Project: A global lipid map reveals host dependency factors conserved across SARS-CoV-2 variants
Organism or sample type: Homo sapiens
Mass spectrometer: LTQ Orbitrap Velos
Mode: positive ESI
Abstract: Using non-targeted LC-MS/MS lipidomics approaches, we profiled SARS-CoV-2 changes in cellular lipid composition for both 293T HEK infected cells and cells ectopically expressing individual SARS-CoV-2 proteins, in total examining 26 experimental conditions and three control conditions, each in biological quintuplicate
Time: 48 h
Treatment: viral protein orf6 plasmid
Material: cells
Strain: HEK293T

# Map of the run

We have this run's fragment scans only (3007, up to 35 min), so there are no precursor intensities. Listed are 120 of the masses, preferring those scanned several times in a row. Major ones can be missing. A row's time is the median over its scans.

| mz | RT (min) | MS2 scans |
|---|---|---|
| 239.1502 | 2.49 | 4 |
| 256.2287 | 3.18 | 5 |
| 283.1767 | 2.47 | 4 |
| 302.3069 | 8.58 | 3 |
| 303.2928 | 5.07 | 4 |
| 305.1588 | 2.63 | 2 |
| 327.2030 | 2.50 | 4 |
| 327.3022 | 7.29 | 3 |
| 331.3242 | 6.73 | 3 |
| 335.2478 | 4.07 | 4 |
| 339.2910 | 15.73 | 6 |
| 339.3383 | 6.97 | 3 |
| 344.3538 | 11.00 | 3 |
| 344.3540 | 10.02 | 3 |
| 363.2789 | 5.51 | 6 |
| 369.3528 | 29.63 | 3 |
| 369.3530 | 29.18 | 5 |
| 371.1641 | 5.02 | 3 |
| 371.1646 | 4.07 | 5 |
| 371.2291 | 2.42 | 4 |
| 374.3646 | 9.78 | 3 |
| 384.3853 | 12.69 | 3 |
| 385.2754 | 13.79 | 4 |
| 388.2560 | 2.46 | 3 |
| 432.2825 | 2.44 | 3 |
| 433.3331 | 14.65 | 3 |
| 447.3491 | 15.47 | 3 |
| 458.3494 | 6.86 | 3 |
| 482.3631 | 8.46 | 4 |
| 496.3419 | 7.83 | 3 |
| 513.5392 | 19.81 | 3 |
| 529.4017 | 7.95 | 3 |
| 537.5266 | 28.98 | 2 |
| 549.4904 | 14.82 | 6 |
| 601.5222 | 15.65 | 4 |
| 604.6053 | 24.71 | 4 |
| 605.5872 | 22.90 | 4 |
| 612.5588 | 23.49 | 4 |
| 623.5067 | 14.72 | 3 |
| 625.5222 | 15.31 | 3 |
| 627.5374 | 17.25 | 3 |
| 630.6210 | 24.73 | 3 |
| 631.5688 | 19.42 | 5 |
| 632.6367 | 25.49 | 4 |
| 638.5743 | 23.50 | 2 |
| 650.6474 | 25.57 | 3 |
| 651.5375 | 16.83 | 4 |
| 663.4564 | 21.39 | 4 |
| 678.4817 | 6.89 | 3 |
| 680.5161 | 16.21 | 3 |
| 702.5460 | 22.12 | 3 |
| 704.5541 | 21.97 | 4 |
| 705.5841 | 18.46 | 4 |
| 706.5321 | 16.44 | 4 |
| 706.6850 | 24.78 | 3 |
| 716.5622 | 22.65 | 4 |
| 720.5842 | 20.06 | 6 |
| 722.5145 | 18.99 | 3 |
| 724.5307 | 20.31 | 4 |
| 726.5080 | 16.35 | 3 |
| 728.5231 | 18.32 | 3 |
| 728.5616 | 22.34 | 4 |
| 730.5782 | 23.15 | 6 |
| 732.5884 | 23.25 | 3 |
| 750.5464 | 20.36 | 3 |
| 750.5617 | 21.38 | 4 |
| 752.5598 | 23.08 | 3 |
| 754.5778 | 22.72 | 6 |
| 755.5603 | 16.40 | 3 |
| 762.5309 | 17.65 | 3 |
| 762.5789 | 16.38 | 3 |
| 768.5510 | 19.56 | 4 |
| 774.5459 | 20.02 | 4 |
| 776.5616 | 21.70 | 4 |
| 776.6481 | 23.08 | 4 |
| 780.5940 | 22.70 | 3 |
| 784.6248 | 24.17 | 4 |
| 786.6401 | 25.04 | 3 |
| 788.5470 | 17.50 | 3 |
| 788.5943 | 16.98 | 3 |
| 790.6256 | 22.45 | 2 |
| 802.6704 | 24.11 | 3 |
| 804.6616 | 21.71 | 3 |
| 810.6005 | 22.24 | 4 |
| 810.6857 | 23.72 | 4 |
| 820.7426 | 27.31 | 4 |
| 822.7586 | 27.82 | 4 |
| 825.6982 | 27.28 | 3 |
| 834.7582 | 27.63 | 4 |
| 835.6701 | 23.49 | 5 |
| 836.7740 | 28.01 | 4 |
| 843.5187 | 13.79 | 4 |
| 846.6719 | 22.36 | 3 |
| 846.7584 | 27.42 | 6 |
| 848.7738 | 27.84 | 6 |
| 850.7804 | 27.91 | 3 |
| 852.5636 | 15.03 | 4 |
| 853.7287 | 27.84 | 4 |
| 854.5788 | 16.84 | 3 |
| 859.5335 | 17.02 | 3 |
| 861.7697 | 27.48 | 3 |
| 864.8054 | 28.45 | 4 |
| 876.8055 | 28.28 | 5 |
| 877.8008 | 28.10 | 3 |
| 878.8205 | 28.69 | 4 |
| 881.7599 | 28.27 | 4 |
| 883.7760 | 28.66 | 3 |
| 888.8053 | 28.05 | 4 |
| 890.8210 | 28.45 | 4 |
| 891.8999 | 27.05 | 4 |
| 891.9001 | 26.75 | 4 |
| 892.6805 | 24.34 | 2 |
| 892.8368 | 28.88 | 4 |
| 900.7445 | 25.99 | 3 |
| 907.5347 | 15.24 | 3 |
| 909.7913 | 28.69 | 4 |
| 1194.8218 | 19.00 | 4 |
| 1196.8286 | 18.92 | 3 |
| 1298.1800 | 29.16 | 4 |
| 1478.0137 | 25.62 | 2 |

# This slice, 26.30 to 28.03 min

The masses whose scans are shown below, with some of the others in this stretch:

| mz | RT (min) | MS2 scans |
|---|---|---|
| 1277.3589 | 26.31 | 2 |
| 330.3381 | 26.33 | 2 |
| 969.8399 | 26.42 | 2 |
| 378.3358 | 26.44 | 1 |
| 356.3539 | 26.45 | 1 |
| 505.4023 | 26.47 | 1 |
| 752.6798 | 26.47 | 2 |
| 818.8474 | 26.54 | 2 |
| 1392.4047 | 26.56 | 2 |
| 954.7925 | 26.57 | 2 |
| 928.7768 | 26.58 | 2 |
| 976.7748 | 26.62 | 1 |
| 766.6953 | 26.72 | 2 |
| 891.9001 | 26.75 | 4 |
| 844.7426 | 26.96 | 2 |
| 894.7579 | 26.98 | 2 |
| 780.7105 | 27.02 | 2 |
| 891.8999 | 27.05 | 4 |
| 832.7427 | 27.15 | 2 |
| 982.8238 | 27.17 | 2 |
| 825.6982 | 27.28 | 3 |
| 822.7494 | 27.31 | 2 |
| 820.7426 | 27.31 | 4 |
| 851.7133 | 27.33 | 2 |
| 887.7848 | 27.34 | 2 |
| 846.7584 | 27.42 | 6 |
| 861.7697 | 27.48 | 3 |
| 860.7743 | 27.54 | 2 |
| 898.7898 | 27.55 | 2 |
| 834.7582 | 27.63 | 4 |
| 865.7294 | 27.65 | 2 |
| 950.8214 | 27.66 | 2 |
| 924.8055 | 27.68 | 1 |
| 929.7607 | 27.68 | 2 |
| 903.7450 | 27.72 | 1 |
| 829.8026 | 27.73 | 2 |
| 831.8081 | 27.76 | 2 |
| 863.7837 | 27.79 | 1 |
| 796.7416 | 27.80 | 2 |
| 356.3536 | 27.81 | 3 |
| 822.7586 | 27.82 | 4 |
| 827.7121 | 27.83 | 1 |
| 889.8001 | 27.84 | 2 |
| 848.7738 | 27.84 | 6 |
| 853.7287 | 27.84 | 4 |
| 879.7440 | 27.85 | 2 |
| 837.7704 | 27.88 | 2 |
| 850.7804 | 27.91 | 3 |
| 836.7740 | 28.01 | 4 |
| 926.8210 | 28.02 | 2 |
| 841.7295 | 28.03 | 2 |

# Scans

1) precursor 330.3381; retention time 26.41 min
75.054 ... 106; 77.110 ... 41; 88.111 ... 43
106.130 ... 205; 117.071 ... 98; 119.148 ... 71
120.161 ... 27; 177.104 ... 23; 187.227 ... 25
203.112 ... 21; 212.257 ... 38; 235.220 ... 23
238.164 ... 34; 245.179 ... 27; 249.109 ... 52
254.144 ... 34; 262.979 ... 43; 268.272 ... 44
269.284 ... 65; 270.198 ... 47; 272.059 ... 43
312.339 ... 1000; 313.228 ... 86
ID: Tentative composition C20H44NO2+. Some main peaks are unassigned, so the spectrum may be mixed.

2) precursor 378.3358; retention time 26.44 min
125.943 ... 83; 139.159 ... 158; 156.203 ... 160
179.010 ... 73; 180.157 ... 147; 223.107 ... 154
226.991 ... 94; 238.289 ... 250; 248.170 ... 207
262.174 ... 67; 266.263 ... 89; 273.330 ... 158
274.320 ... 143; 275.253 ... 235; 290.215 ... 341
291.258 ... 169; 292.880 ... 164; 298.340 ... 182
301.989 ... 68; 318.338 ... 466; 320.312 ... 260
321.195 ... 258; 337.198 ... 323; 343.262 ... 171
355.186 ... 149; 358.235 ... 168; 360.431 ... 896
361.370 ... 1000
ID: Tentative composition C22H45NNaO2+. Another ion of the same compound would help confirm this. Some main peaks are unassigned, so the spectrum may be mixed.

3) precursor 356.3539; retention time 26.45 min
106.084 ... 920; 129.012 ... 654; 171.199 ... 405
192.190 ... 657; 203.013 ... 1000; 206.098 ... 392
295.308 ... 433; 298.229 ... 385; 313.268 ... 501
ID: Tentative composition C22H46NO2+. Some main peaks are unassigned, so the spectrum may be mixed.

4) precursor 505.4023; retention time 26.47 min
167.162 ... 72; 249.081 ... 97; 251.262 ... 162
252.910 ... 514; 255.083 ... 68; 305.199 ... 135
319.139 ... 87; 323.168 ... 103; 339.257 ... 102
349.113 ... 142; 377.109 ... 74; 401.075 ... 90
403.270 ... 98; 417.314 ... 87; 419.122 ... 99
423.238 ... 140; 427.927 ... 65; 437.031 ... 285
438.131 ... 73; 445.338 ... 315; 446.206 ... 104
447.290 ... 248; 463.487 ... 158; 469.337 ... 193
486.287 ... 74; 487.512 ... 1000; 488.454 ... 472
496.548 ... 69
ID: Tentative composition C30H53N2O4+. A better scan would help confirm this. Some main peaks are unassigned, so the spectrum may be mixed.

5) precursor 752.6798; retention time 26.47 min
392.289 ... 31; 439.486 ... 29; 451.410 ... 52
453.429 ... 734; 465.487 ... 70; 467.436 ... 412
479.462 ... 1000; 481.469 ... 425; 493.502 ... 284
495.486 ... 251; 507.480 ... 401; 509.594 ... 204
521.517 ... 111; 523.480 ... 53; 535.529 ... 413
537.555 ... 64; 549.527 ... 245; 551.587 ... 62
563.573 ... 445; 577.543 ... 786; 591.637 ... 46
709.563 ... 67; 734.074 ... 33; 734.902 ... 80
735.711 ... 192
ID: Tentative composition C46H90NO6+.

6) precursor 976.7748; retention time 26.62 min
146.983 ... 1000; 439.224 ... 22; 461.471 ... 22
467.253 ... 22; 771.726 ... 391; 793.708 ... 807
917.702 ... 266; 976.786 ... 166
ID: Tentatively the lipid PC 48:2 (C56H108NO8P, [M+Na]+). Confidence 0.61.
Peaks: m/z 976.786 C56H108NNaO8P+ precursor; m/z 917.702 C53H99NaO8P+ loss of C3H9N; m/z 771.726 C51H95O4+; m/z 146.983 C2H5NaO4P+

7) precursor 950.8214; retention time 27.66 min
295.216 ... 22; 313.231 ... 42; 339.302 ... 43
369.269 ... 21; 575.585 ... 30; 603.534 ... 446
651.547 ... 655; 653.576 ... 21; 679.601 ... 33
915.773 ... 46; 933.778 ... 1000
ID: The ion is C61H108NO6+. A better scan would help confirm this.

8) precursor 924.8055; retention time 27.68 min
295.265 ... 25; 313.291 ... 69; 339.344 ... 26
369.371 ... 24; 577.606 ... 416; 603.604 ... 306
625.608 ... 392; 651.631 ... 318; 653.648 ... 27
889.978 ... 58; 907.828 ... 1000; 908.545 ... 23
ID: Tentative composition C59H106NO6+. A better scan would help confirm this.

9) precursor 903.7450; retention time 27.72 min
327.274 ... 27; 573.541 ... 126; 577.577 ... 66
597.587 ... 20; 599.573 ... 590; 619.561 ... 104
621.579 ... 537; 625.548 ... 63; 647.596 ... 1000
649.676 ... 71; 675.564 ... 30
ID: The ion is C57H100NaO6+. A better scan would help confirm this.

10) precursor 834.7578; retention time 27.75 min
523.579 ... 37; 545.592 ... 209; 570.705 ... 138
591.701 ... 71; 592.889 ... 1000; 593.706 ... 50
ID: Tentative composition C52H100NO6+. A better scan would help confirm this. Some main peaks are unassigned, so the spectrum may be mixed.

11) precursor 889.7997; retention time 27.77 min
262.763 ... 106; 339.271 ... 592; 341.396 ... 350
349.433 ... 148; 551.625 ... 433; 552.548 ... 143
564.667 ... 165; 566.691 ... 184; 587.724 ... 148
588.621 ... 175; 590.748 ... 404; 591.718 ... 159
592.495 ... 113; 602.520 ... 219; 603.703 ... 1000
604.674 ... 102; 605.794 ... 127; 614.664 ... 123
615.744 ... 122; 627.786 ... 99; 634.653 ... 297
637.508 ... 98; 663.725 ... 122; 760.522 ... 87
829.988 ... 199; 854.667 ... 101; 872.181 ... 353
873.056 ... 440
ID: Tentative composition C55H105N2O6+. Another ion of the same compound would help confirm this.

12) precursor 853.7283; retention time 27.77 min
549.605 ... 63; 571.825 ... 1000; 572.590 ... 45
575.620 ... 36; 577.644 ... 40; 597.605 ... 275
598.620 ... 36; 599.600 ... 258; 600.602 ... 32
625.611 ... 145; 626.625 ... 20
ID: The ion is C53H98NaO6+. A better scan would help confirm this.

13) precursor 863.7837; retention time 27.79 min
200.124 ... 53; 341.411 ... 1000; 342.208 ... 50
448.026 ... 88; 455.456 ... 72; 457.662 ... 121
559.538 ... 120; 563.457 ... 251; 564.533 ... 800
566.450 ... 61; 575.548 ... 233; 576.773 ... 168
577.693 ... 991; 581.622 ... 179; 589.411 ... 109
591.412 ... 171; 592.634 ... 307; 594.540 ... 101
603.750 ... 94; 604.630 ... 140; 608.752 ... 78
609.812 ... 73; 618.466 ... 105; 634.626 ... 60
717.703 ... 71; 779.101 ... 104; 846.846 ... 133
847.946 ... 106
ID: Tentative composition C53H103N2O6+. Another ion of the same compound would help confirm this.

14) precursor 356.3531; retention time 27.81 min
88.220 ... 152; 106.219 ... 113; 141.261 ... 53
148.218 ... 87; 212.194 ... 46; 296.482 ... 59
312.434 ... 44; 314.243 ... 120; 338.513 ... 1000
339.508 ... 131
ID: Tentative composition C22H46NO2+. A better scan would help confirm this. Some main peaks are unassigned, so the spectrum may be mixed.

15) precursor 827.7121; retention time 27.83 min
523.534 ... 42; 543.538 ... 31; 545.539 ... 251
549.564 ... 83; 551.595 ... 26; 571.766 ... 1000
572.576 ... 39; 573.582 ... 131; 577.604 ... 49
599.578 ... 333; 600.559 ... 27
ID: The ion is C51H96NaO6+. A better scan would help confirm this. Some main peaks are unassigned, so the spectrum may be mixed.

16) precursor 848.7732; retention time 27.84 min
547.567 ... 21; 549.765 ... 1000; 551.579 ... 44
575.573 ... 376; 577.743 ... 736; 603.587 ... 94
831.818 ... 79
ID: Tentative composition C53H102NO6+. A better scan would help confirm this.

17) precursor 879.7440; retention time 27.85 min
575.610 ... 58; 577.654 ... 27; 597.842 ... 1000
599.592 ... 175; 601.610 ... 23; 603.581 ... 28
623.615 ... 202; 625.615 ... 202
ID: The ion is C55H100NaO6+. A better scan would help confirm this. Some main peaks are unassigned, so the spectrum may be mixed.

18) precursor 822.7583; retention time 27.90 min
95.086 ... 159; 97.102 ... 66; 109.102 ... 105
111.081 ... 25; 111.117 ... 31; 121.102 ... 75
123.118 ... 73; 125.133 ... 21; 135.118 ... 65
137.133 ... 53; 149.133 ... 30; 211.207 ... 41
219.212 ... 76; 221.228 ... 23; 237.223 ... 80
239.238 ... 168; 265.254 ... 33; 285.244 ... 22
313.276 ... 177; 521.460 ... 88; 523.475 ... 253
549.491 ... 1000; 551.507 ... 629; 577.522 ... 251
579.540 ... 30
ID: triacylglycerol; TG 48:1; C51H96O6; [M+NH4]+.
Peaks: m/z 577.522 C37H69O4+; m/z 551.507 C35H67O4+; m/z 549.491 C35H65O4+; m/z 523.475 C33H63O4+; m/z 521.460 C33H61O4+; m/z 313.276 C19H37O3+; m/z 239.238 C16H31O+; m/z 237.223 C16H29O+; m/z 219.212 C16H27+; m/z 211.207 C14H27O+; m/z 137.133 C10H17+; m/z 135.118 C10H15+; m/z 123.118 C9H15+; m/z 121.102 C9H13+; m/z 109.102 C8H13+; m/z 97.102 C7H13+; m/z 95.086 C7H11+

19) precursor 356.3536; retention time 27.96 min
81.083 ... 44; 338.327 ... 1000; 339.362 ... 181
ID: The ion is C22H46NO2+. Some main peaks are unassigned, so the spectrum may be mixed.

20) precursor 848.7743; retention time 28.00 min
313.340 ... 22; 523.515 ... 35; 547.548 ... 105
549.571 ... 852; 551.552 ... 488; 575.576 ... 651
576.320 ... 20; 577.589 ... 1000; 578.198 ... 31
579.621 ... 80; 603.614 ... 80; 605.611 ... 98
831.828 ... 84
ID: Tentative composition C53H102NO6+. A better scan would help confirm this.

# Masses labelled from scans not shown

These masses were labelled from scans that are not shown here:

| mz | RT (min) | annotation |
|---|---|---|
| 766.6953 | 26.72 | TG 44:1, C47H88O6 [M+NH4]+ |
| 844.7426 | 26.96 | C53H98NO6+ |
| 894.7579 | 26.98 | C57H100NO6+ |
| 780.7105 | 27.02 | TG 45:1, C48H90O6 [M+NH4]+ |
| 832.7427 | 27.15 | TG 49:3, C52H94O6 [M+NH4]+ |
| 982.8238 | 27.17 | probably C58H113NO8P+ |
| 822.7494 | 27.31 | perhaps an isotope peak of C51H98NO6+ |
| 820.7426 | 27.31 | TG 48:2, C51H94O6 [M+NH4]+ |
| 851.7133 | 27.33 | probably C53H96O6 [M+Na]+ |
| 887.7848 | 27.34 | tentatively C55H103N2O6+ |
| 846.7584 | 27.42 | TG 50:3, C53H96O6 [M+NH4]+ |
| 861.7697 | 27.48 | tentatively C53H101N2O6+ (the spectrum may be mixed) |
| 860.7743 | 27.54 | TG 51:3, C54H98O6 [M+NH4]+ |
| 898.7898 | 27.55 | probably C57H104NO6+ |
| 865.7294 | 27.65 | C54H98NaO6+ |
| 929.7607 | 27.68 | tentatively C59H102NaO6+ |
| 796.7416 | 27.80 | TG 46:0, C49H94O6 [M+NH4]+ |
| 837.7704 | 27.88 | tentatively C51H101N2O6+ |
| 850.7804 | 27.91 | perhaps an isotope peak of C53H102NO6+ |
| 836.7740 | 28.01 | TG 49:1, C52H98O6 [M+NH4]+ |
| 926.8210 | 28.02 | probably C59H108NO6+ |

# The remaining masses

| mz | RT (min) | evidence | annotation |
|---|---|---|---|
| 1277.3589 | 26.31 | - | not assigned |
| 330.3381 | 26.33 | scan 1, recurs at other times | tentatively C20H44NO2+ (the spectrum may be mixed) (perhaps background, or a peak's tail) |
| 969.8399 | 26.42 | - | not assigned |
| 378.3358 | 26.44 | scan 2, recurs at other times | tentatively C22H45NNaO2+ (the spectrum may be mixed) (perhaps background, or a peak's tail) |
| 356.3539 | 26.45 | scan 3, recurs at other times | tentatively C22H46NO2+ (the spectrum may be mixed) (perhaps background, or a peak's tail) |
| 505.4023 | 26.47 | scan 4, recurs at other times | tentatively C30H53N2O4+ (the spectrum may be mixed) (perhaps background, or a peak's tail) |
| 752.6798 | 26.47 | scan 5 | tentatively C46H90NO6+ |
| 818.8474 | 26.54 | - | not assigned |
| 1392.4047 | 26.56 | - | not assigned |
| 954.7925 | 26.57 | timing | probably [M+H]+ of the molecule that gives 976.7748 (tentatively PC 48:2) |
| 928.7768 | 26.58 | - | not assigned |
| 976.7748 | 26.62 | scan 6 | tentatively PC 48:2, C56H108NO8P [M+Na]+ |
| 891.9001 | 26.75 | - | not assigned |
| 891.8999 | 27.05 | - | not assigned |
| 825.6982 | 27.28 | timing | probably [M+Na]+ of the molecule that gives 820.7426 (TG 48:2) |
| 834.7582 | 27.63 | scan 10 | tentatively C52H100NO6+ (the spectrum may be mixed) |
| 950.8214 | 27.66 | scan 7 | probably C61H108NO6+ |
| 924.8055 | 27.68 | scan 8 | tentatively C59H106NO6+ |
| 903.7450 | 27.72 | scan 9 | probably C57H100NaO6+ |
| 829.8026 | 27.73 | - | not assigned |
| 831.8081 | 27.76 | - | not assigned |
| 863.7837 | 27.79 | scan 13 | tentatively C53H103N2O6+ |
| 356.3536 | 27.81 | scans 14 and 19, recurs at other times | tentatively C22H46NO2+ (the spectrum may be mixed) (perhaps background, or a peak's tail) |
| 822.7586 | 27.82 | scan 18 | TG 48:1, C51H96O6 [M+NH4]+ |
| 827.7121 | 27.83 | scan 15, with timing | probably [M+Na]+ of the molecule that gives 822.7586 (TG 48:1) |
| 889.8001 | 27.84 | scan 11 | tentatively C55H105N2O6+ |
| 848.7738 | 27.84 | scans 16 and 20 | tentatively C53H102NO6+ |
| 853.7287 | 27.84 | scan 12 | probably C53H98NaO6+ |
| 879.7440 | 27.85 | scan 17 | probably C55H100NaO6+ (the spectrum may be mixed) |
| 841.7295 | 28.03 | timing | probably [M+Na]+ of the molecule that gives 836.7740 (TG 49:1) |

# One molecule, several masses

- At 26.62 min, 2 masses probably come from one molecule, tentatively PC 48:2 (C56H108NO8P): 976.7748 [M+Na]+ and 954.7925 [M+H]+.
- At 27.31 min, 2 masses probably come from one molecule, TG 48:2 (C51H94O6): 820.7426 [M+NH4]+ and 825.6982 [M+Na]+.
- At 27.82 min, 2 masses probably come from one molecule, TG 48:1 (C51H96O6): 822.7586 [M+NH4]+ and 827.7121 [M+Na]+.
- At 28.01 min, 2 masses probably come from one molecule, TG 49:1 (C52H98O6): 836.7740 [M+NH4]+ and 841.7295 [M+Na]+.